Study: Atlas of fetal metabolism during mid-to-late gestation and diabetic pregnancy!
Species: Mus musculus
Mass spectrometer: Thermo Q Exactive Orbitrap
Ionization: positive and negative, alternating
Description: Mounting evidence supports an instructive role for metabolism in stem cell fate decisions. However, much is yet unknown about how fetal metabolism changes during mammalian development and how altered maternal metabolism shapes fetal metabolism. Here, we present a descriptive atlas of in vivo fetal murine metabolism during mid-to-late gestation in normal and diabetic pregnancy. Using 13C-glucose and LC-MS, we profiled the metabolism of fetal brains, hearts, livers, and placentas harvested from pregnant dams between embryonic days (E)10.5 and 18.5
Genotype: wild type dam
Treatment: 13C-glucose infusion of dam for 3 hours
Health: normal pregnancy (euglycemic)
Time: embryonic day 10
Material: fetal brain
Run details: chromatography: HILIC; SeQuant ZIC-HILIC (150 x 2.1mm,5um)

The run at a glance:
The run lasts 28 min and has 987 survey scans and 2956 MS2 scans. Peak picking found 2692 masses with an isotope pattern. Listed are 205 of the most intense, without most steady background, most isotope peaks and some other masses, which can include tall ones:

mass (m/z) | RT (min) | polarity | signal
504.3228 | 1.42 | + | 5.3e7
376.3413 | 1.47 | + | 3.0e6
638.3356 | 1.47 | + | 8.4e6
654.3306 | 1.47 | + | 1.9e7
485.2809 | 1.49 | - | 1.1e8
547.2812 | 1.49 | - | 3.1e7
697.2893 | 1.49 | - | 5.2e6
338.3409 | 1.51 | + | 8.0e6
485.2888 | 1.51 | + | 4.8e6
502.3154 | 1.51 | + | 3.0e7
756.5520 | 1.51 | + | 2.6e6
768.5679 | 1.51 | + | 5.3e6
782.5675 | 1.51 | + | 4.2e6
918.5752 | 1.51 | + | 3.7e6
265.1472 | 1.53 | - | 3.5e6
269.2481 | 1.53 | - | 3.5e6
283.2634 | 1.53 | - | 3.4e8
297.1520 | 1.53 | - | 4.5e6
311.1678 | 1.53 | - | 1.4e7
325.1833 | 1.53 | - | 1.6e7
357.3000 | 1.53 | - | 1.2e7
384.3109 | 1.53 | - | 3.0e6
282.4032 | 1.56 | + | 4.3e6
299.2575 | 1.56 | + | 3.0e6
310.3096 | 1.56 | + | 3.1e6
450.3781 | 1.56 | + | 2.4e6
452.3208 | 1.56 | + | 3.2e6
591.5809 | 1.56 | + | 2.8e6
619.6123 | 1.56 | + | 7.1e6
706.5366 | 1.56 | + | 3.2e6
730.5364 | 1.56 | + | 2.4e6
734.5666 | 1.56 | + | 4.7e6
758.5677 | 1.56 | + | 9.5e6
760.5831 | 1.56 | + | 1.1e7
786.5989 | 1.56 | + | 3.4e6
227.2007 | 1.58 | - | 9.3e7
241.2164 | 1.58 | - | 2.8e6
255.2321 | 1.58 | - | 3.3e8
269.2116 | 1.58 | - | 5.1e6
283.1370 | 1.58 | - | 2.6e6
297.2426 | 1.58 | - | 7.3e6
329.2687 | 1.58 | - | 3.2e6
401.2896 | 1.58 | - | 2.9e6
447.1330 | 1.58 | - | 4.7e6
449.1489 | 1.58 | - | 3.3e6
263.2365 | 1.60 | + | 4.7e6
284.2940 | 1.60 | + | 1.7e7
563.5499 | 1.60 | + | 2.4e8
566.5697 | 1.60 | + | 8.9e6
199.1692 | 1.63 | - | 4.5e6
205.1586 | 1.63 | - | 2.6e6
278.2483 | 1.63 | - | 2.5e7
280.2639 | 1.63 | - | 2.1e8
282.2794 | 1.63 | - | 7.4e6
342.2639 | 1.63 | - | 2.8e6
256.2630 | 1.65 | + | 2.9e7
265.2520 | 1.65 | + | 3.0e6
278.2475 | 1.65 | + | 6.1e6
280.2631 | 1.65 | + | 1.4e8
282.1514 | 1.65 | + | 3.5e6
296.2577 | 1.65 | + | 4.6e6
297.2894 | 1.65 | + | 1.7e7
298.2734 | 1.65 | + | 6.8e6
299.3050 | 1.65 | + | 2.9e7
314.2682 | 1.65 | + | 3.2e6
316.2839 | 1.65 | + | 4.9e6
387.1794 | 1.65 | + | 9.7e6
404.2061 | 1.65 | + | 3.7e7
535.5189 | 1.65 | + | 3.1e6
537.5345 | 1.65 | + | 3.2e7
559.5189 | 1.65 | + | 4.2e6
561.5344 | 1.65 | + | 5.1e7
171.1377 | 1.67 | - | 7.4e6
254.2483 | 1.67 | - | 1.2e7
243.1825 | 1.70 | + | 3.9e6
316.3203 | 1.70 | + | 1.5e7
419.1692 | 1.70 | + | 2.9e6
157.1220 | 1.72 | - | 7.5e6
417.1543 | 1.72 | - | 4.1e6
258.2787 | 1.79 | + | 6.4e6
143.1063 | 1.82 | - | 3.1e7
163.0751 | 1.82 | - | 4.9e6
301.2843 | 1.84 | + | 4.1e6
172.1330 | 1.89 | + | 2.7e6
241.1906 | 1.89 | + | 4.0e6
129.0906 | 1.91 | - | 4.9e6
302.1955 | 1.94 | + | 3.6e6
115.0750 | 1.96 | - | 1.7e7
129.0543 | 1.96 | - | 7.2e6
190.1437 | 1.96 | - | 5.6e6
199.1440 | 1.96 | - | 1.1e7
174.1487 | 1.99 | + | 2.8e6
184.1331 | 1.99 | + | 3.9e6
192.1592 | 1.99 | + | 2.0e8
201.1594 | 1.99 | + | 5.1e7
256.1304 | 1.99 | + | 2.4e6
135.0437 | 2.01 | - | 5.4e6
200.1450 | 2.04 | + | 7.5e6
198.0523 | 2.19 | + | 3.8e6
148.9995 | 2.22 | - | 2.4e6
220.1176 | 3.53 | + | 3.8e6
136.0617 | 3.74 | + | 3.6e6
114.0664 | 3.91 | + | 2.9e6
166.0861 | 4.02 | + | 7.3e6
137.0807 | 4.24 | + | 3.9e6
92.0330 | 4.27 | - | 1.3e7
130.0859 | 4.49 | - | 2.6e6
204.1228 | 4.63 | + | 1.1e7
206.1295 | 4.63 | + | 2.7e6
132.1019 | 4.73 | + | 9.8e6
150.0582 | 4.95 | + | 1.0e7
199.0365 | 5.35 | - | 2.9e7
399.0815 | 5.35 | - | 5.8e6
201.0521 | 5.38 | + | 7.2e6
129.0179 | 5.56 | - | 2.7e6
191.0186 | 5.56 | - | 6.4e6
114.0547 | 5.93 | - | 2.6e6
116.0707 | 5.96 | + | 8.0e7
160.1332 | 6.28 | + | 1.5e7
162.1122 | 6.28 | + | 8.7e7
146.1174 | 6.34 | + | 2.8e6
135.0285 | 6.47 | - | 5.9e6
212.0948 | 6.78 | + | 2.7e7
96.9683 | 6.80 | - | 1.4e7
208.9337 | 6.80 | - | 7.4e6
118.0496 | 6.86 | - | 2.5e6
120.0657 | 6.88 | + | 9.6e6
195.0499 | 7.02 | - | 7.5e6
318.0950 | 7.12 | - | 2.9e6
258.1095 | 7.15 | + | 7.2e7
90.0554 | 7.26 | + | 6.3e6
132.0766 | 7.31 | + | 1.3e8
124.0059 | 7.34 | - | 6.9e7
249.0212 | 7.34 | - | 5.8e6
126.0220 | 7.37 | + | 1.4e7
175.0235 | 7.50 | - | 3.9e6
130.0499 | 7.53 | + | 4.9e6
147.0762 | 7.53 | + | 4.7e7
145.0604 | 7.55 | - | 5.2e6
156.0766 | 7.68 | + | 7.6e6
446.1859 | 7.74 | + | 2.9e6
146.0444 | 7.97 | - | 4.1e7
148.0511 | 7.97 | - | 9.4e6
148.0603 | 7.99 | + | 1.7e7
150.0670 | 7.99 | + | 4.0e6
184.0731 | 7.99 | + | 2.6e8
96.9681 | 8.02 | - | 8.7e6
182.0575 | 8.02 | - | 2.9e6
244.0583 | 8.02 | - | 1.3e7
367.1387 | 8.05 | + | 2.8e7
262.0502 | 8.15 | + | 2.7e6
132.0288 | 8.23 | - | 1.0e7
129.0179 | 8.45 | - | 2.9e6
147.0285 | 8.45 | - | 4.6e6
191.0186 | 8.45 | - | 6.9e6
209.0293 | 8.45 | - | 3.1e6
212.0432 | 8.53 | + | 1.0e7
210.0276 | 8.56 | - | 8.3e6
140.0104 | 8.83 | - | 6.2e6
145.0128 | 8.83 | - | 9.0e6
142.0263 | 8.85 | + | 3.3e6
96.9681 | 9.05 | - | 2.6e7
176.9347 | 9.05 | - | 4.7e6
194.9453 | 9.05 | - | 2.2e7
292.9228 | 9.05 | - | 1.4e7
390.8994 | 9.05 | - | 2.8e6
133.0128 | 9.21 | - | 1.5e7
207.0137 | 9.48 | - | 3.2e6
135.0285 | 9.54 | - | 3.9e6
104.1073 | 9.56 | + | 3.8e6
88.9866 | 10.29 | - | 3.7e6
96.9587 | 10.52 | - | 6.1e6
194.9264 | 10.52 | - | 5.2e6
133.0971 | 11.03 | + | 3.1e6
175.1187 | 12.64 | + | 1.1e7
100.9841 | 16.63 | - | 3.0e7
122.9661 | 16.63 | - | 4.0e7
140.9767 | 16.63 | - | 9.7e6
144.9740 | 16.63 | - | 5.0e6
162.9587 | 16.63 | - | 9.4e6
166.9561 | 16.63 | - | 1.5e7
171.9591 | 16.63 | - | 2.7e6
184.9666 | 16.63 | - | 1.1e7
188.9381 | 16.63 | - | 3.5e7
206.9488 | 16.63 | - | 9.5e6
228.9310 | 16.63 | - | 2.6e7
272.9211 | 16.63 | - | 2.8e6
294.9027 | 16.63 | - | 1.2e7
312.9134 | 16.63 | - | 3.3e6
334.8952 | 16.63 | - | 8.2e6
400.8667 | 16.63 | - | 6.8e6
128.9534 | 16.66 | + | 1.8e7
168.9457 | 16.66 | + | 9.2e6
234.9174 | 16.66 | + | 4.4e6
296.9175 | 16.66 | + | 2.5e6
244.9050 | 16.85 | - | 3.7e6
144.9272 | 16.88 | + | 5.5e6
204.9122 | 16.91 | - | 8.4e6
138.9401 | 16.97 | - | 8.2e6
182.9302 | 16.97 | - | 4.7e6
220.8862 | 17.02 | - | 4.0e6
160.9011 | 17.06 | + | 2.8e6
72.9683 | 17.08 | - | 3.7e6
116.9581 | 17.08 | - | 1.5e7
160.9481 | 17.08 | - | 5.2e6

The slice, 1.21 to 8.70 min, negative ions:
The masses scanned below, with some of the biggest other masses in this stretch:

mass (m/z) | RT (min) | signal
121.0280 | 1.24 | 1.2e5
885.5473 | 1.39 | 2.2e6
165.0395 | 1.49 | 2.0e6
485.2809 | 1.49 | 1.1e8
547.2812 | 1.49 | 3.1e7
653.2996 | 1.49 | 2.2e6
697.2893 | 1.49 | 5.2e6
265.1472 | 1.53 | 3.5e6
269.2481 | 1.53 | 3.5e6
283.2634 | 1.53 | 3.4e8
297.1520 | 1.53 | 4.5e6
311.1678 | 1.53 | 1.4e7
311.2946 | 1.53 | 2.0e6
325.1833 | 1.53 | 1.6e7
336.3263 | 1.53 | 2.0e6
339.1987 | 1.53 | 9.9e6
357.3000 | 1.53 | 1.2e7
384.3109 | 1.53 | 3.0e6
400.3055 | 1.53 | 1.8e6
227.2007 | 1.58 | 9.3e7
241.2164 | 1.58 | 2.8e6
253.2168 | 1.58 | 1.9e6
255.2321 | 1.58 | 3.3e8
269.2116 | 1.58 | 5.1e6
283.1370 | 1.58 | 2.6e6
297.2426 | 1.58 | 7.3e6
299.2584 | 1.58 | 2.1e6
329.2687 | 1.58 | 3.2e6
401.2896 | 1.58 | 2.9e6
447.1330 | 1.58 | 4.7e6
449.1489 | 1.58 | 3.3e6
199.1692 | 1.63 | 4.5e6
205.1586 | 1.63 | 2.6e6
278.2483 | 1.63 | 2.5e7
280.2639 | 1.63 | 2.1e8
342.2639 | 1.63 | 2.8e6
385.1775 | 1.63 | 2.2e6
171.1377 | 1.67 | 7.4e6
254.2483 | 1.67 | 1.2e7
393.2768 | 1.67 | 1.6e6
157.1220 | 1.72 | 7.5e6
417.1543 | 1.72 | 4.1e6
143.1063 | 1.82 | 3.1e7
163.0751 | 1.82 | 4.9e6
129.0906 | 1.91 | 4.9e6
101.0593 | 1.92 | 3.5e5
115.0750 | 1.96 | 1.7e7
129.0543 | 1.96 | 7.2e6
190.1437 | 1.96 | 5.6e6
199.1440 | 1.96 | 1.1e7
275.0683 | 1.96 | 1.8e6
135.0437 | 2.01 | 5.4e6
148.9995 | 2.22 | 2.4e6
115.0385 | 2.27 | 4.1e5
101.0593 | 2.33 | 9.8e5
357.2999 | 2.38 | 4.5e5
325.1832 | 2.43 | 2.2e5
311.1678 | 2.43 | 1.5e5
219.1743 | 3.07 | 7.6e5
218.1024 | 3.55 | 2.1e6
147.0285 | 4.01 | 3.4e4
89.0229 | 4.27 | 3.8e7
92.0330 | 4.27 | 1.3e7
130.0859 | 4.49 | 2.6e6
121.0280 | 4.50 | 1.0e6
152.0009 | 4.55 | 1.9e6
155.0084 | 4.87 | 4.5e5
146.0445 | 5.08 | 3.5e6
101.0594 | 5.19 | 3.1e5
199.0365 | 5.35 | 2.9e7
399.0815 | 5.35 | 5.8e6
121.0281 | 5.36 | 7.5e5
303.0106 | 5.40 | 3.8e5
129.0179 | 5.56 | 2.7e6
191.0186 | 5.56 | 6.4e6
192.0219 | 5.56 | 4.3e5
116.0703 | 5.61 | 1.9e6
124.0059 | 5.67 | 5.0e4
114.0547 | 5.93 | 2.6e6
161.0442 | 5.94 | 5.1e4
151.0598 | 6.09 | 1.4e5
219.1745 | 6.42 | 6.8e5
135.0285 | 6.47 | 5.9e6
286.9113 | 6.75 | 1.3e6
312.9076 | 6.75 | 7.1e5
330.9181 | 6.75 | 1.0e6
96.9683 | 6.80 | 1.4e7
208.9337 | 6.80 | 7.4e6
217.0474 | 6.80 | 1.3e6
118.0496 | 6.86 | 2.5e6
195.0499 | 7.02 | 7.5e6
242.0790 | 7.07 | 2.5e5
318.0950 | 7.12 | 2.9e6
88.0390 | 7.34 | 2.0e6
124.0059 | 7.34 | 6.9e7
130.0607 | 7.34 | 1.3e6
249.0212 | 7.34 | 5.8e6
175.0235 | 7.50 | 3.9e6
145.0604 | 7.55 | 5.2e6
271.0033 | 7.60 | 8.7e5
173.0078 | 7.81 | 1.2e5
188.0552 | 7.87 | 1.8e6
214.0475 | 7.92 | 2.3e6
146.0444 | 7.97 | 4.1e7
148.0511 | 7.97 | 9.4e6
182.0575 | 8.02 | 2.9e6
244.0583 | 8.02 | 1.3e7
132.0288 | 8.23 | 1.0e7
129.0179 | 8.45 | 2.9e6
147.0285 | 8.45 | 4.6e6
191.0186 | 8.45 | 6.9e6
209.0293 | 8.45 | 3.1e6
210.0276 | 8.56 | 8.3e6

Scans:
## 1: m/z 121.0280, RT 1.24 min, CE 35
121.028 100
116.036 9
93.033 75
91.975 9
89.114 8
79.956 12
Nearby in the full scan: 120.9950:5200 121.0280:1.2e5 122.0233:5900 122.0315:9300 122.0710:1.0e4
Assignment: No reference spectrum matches. No confident formula. Precursor loses CO to 93.033.

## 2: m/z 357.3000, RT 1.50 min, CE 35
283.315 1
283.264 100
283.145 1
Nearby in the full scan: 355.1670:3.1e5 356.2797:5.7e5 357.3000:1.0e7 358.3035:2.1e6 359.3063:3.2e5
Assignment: The ion is C21H41O4-.
Peak assignments: 283.264 C18H35O2- (loss of C3H6O2)

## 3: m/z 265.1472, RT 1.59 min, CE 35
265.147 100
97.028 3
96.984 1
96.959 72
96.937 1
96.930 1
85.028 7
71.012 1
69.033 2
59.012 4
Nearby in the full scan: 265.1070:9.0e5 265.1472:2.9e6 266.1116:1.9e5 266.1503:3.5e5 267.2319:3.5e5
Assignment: Best ion formula, uncertain: C12H25O4S-. This scan alone may not settle the call.

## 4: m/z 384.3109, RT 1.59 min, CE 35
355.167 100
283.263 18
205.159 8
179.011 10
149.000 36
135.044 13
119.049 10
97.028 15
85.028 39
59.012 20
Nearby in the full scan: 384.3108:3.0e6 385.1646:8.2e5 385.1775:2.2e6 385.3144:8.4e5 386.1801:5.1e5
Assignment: Best ion formula, uncertain: C22H42NO4-. This scan alone may not settle the call. Some main peaks are unassigned, so the spectrum may be mixed.

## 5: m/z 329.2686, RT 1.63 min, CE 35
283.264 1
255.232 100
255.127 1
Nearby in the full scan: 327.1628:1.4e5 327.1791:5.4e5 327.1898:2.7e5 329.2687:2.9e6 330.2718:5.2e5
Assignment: Best ion formula, uncertain: C19H37O4-.
Peak assignments: 255.232 C16H31O2- (loss of C3H6O2)

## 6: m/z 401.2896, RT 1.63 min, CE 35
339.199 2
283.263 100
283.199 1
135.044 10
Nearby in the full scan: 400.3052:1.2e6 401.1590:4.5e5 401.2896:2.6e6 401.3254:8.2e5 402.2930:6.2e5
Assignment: Best ion formula, uncertain: C22H41O6-.
Peak assignments: 283.263 C18H35O2-

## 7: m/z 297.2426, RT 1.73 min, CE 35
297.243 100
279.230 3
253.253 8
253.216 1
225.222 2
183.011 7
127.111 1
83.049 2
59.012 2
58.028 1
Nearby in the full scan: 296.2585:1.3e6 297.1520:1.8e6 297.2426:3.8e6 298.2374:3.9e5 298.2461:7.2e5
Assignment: Best ion formula, uncertain: C18H33O3-.

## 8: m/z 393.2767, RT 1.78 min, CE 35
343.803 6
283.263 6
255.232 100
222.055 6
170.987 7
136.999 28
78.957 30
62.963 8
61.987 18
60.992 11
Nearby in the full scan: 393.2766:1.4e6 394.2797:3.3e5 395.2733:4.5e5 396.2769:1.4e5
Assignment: The ion is C21H42ClO4-. This ion alone may not settle the call.
Peak assignments: 255.232 C16H31O2-

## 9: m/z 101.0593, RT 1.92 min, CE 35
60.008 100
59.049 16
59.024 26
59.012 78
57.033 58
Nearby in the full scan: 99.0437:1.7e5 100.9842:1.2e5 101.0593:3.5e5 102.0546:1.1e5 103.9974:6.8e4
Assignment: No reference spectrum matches. No confident formula. Precursor loses C2H2O to 59.049, C3H6 to 59.012.

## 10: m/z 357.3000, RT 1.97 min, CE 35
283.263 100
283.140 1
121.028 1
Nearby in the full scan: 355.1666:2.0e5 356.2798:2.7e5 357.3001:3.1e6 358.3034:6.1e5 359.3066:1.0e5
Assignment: The ion is C21H41O4-.
Peak assignments: 283.263 C18H35O2- (loss of C3H6O2)

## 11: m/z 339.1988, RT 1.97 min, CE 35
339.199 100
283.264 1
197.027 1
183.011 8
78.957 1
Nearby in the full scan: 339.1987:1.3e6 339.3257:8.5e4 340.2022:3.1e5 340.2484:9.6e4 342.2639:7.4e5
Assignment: Best ion formula, uncertain: C19H31O3S-.

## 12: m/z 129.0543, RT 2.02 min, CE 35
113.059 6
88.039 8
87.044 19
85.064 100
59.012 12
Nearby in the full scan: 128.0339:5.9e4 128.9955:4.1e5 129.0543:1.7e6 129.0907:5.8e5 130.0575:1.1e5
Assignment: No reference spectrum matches. No confident formula. Precursor loses C2H2O to 87.044, CO2 to 85.064.

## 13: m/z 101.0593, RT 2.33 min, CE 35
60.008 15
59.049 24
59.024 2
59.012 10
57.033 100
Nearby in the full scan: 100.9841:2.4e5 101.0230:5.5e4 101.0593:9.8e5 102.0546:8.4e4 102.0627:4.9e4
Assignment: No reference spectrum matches. No confident formula. Precursor loses C2H2O to 59.049, C3H6 to 59.012.

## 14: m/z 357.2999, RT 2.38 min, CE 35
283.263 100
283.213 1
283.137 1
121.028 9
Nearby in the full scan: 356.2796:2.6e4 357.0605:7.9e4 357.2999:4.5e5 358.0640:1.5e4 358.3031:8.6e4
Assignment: The ion is C21H41O4-.
Peak assignments: 283.263 C18H35O2- (loss of C3H6O2)

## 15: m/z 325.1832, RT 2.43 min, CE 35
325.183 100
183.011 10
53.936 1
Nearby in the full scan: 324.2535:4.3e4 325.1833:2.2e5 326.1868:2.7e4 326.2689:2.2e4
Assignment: The ion is C18H29O3S-. This scan alone may not settle the call.

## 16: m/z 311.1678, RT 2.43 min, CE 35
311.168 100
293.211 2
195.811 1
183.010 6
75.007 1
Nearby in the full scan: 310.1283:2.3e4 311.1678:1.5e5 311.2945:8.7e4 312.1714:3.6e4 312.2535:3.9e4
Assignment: The ion is C17H27O3S-. This scan alone may not settle the call.

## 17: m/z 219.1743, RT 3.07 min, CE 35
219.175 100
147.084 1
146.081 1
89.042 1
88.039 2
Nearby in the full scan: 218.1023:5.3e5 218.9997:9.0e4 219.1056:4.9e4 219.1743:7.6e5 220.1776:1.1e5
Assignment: Best ion formula, uncertain: C15H23O-. This spectrum alone may not be enough to confirm it.

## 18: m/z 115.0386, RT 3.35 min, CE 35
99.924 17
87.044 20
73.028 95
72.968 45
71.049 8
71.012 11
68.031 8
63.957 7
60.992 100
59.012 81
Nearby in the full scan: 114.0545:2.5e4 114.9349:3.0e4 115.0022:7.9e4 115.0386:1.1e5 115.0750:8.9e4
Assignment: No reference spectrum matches. No confident formula. Precursor loses C2H2O to 73.028. The spectrum may be mixed.

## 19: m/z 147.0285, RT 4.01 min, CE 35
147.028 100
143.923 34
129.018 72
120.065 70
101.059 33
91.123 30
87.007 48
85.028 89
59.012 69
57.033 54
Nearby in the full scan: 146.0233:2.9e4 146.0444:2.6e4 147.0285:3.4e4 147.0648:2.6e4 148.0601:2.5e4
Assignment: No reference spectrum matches. No confident formula. Precursor loses H2O to 129.018, C2H4O2 to 87.007. The spectrum may be mixed.

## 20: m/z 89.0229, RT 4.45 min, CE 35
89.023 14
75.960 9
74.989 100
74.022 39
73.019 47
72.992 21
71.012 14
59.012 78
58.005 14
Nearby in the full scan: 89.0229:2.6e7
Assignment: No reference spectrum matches. No confident formula. Precursor loses H2O to 71.012, CH2O to 59.012.

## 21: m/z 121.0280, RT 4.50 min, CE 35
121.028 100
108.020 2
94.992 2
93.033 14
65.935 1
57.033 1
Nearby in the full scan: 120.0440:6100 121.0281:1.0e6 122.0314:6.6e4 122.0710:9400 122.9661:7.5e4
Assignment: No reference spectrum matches. No confident formula. Precursor loses CO to 93.033. Small ions: 108.020 C4H2N3O-.

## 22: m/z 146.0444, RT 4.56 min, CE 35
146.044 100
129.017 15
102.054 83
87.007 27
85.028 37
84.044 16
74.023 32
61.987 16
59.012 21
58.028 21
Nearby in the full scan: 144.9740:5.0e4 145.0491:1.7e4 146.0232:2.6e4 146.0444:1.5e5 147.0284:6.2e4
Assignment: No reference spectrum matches. No confident formula. Precursor loses NH3 to 129.017, CO2 to 102.054.

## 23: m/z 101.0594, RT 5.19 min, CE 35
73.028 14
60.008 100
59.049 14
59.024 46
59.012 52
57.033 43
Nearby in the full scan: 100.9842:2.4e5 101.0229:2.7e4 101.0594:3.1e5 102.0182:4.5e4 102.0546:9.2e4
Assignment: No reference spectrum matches. No confident formula. Precursor loses C2H4 to 73.028, C2H2O to 59.049, C3H6 to 59.012.

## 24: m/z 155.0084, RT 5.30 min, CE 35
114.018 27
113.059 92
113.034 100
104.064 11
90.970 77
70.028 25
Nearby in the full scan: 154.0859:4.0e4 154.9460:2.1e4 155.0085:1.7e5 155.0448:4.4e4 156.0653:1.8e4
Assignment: Best ion formula, uncertain: C5H3N2O4-. This scan alone may not settle the call. Some main peaks are unassigned, so the spectrum may be mixed.

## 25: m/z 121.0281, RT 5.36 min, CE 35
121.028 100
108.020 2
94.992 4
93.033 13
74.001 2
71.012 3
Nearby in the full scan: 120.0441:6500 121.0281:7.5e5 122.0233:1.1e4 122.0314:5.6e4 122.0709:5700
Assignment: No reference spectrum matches. No confident formula. Precursor loses CO to 93.033. Small ions: 108.020 C4H2N3O-.

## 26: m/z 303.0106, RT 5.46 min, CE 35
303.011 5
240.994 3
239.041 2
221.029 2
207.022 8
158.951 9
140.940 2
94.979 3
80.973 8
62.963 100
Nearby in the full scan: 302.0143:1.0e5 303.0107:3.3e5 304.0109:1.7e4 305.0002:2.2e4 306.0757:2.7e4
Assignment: Likely inorganic or metal-containing ion.

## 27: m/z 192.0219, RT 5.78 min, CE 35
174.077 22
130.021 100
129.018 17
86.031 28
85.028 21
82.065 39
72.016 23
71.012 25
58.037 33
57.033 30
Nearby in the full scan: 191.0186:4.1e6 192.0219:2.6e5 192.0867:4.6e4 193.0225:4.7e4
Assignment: Best ion formula, uncertain: C6H7O7-. What was isolated is the M+1 isotope of that ion.

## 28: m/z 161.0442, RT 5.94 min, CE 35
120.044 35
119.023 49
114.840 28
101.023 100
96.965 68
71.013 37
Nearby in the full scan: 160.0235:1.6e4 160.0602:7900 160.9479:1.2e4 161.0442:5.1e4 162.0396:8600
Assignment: Best ion formula, uncertain: C6H9O5-. Some main peaks are unassigned, so the spectrum may be mixed.

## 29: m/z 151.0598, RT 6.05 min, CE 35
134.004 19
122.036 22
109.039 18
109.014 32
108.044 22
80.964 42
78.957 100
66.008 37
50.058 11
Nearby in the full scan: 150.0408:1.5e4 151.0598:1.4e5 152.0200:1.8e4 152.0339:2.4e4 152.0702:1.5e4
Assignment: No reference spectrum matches. No confident formula. Precursor loses C3H6 to 109.014.

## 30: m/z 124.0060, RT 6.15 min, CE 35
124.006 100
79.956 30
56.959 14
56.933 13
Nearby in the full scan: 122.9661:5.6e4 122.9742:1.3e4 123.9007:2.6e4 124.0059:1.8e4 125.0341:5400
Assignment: Likely inorganic or metal-containing ion. This scan alone may not settle the call. The spectrum may be mixed.

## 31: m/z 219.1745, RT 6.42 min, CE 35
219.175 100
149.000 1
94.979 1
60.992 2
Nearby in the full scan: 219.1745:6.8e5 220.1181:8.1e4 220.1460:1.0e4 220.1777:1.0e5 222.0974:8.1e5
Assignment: Best ion formula, uncertain: C15H23O-.

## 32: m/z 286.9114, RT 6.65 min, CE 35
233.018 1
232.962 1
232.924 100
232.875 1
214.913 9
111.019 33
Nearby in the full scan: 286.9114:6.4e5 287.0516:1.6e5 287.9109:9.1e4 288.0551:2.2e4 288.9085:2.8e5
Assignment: Likely inorganic or metal-containing ion.

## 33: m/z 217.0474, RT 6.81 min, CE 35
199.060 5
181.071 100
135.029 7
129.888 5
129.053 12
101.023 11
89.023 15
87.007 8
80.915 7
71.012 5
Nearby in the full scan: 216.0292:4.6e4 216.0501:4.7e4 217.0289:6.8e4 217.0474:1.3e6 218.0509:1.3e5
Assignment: [M+Cl]- of C6H14O6; a weak lead is Mannitol, OCC(O)C(O)C(O)C(O)CO or something close to it.

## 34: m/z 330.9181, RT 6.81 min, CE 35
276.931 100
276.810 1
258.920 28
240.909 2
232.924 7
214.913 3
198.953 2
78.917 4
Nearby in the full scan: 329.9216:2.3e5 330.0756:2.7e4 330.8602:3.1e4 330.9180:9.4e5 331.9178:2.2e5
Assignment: Likely inorganic or metal-containing ion.

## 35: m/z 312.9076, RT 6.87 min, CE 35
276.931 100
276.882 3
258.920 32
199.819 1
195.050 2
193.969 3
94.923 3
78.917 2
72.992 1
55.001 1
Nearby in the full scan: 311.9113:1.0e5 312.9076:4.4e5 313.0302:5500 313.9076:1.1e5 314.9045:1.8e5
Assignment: Likely inorganic or metal-containing ion.

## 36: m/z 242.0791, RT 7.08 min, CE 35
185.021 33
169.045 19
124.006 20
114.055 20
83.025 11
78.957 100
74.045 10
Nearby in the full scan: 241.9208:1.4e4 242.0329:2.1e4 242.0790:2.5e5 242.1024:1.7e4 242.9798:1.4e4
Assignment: The ion is C7H17NO6P-. This scan alone may not settle the call. Some main peaks are unassigned, so the spectrum may be mixed.

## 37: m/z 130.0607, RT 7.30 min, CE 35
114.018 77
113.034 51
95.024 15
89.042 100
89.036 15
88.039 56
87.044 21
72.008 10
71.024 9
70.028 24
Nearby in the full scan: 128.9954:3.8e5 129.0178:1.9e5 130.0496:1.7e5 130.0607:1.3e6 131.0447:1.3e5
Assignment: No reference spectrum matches. No confident formula. Precursor loses NH3 to 113.034, H2O + NH3 to 95.024.

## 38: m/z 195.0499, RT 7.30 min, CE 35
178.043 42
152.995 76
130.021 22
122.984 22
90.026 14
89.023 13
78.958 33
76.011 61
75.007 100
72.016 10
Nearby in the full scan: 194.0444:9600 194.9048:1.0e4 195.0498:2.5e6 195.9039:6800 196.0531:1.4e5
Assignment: The ion is C6H11O7-. This scan alone may not settle the call. Some main peaks are unassigned, so the spectrum may be mixed.

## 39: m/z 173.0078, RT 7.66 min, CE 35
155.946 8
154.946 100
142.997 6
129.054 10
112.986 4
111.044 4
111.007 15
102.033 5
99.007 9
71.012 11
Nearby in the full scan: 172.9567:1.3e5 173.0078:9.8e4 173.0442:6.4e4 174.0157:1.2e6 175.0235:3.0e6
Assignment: Best ion formula, uncertain: C6H5O6-. This scan alone may not settle the call. Some main peaks are unassigned, so the spectrum may be mixed. The spectrum may be mixed.

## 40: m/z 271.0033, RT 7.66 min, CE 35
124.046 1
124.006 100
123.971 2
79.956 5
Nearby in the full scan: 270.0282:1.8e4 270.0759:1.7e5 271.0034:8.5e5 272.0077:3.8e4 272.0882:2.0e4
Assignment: Best ion formula, uncertain: C4H12N2NaO6S2-. This ion alone may not settle the call.

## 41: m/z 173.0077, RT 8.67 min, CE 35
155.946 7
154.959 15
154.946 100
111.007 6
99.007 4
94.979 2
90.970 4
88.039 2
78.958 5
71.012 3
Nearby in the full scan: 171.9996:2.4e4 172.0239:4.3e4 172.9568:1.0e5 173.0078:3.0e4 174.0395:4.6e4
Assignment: The ion is C6H5O6-. This scan alone may not settle the call. Some main peaks are unassigned, so the spectrum may be mixed. The spectrum may be mixed.

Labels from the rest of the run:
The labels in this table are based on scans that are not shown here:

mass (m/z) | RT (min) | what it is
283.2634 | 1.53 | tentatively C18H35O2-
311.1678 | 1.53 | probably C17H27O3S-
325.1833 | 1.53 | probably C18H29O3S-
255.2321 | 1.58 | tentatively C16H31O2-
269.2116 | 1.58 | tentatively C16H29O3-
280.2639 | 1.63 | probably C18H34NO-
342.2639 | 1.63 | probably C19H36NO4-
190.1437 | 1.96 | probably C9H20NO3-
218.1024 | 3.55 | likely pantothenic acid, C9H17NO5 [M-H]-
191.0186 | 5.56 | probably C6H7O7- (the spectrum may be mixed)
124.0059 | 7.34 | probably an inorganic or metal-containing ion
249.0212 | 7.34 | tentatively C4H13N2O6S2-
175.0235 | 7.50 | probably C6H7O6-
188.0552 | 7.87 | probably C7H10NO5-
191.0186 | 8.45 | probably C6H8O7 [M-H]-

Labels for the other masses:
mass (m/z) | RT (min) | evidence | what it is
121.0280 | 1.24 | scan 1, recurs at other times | not assigned (perhaps background, or a peak's tail)
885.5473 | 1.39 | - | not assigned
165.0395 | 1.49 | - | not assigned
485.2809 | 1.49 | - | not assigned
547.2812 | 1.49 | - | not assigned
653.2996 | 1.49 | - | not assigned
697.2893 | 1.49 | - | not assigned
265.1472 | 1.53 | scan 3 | tentatively C12H25O4S-
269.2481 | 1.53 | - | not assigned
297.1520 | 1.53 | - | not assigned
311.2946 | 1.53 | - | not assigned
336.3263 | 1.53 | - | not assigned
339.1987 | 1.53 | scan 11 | tentatively C19H31O3S-
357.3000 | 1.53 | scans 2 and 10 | C21H41O4-
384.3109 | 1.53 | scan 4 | tentatively C22H42NO4- (the spectrum may be mixed)
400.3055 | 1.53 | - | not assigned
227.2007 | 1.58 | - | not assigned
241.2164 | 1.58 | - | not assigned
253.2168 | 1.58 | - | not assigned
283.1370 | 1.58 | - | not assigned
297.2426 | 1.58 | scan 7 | tentatively C18H33O3-
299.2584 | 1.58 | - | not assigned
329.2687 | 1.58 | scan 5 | tentatively C19H37O4-
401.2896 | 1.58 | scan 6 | tentatively C22H41O6-
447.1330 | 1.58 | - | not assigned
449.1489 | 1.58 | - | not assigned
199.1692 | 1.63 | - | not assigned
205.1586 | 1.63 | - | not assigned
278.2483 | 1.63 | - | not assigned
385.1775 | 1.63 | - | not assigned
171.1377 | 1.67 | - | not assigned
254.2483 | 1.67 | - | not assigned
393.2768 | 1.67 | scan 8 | probably C21H42ClO4-
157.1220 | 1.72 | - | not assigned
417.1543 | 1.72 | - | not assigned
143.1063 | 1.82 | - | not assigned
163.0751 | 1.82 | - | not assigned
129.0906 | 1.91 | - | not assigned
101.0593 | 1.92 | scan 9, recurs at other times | not assigned (perhaps background, or a peak's tail)
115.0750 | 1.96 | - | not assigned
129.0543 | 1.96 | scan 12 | not assigned
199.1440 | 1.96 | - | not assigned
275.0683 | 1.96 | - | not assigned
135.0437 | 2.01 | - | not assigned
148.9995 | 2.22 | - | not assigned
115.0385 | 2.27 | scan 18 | not assigned
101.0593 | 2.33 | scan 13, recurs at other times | not assigned (perhaps background, or a peak's tail)
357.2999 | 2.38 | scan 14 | C21H41O4-
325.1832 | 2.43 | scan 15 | probably C18H29O3S-
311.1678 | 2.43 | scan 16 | probably C17H27O3S-
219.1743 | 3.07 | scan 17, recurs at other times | tentatively C15H23O- (perhaps background, or a peak's tail)
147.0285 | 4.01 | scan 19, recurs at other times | not assigned (perhaps background, or a peak's tail)
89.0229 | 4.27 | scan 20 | not assigned
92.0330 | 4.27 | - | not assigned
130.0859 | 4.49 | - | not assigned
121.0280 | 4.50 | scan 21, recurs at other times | not assigned (perhaps background, or a peak's tail)
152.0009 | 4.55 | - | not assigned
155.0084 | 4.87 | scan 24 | tentatively C5H3N2O4- (the spectrum may be mixed)
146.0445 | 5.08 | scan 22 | not assigned
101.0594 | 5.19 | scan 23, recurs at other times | not assigned (perhaps background, or a peak's tail)
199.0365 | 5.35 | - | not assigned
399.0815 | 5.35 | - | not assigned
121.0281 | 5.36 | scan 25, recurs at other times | not assigned (perhaps background, or a peak's tail)
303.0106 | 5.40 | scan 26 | probably an inorganic or metal-containing ion
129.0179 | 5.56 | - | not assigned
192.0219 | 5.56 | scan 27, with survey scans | probably an isotope peak of 191.0186
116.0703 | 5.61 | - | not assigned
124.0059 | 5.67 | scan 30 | probably an inorganic or metal-containing ion
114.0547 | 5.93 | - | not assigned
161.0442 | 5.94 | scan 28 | tentatively C6H9O5- (the spectrum may be mixed)
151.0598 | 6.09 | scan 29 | not assigned
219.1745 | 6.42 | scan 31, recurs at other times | tentatively C15H23O- (perhaps background, or a peak's tail)
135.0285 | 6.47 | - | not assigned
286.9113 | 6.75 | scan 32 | probably an inorganic or metal-containing ion
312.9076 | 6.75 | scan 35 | probably an inorganic or metal-containing ion
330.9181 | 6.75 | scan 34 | probably an inorganic or metal-containing ion
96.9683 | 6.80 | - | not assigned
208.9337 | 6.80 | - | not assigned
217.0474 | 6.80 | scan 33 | tentatively Mannitol or an isomer, C6H14O6 [M+Cl]-
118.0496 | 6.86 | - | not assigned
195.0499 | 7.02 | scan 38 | probably C6H11O7- (the spectrum may be mixed)
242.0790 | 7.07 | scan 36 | probably C7H17NO6P- (the spectrum may be mixed)
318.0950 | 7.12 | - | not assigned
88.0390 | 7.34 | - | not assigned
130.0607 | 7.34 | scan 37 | not assigned
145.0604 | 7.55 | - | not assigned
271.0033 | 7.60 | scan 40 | tentatively C4H12N2NaO6S2-
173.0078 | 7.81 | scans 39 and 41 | tentatively C6H5O6- (the spectrum may be mixed)
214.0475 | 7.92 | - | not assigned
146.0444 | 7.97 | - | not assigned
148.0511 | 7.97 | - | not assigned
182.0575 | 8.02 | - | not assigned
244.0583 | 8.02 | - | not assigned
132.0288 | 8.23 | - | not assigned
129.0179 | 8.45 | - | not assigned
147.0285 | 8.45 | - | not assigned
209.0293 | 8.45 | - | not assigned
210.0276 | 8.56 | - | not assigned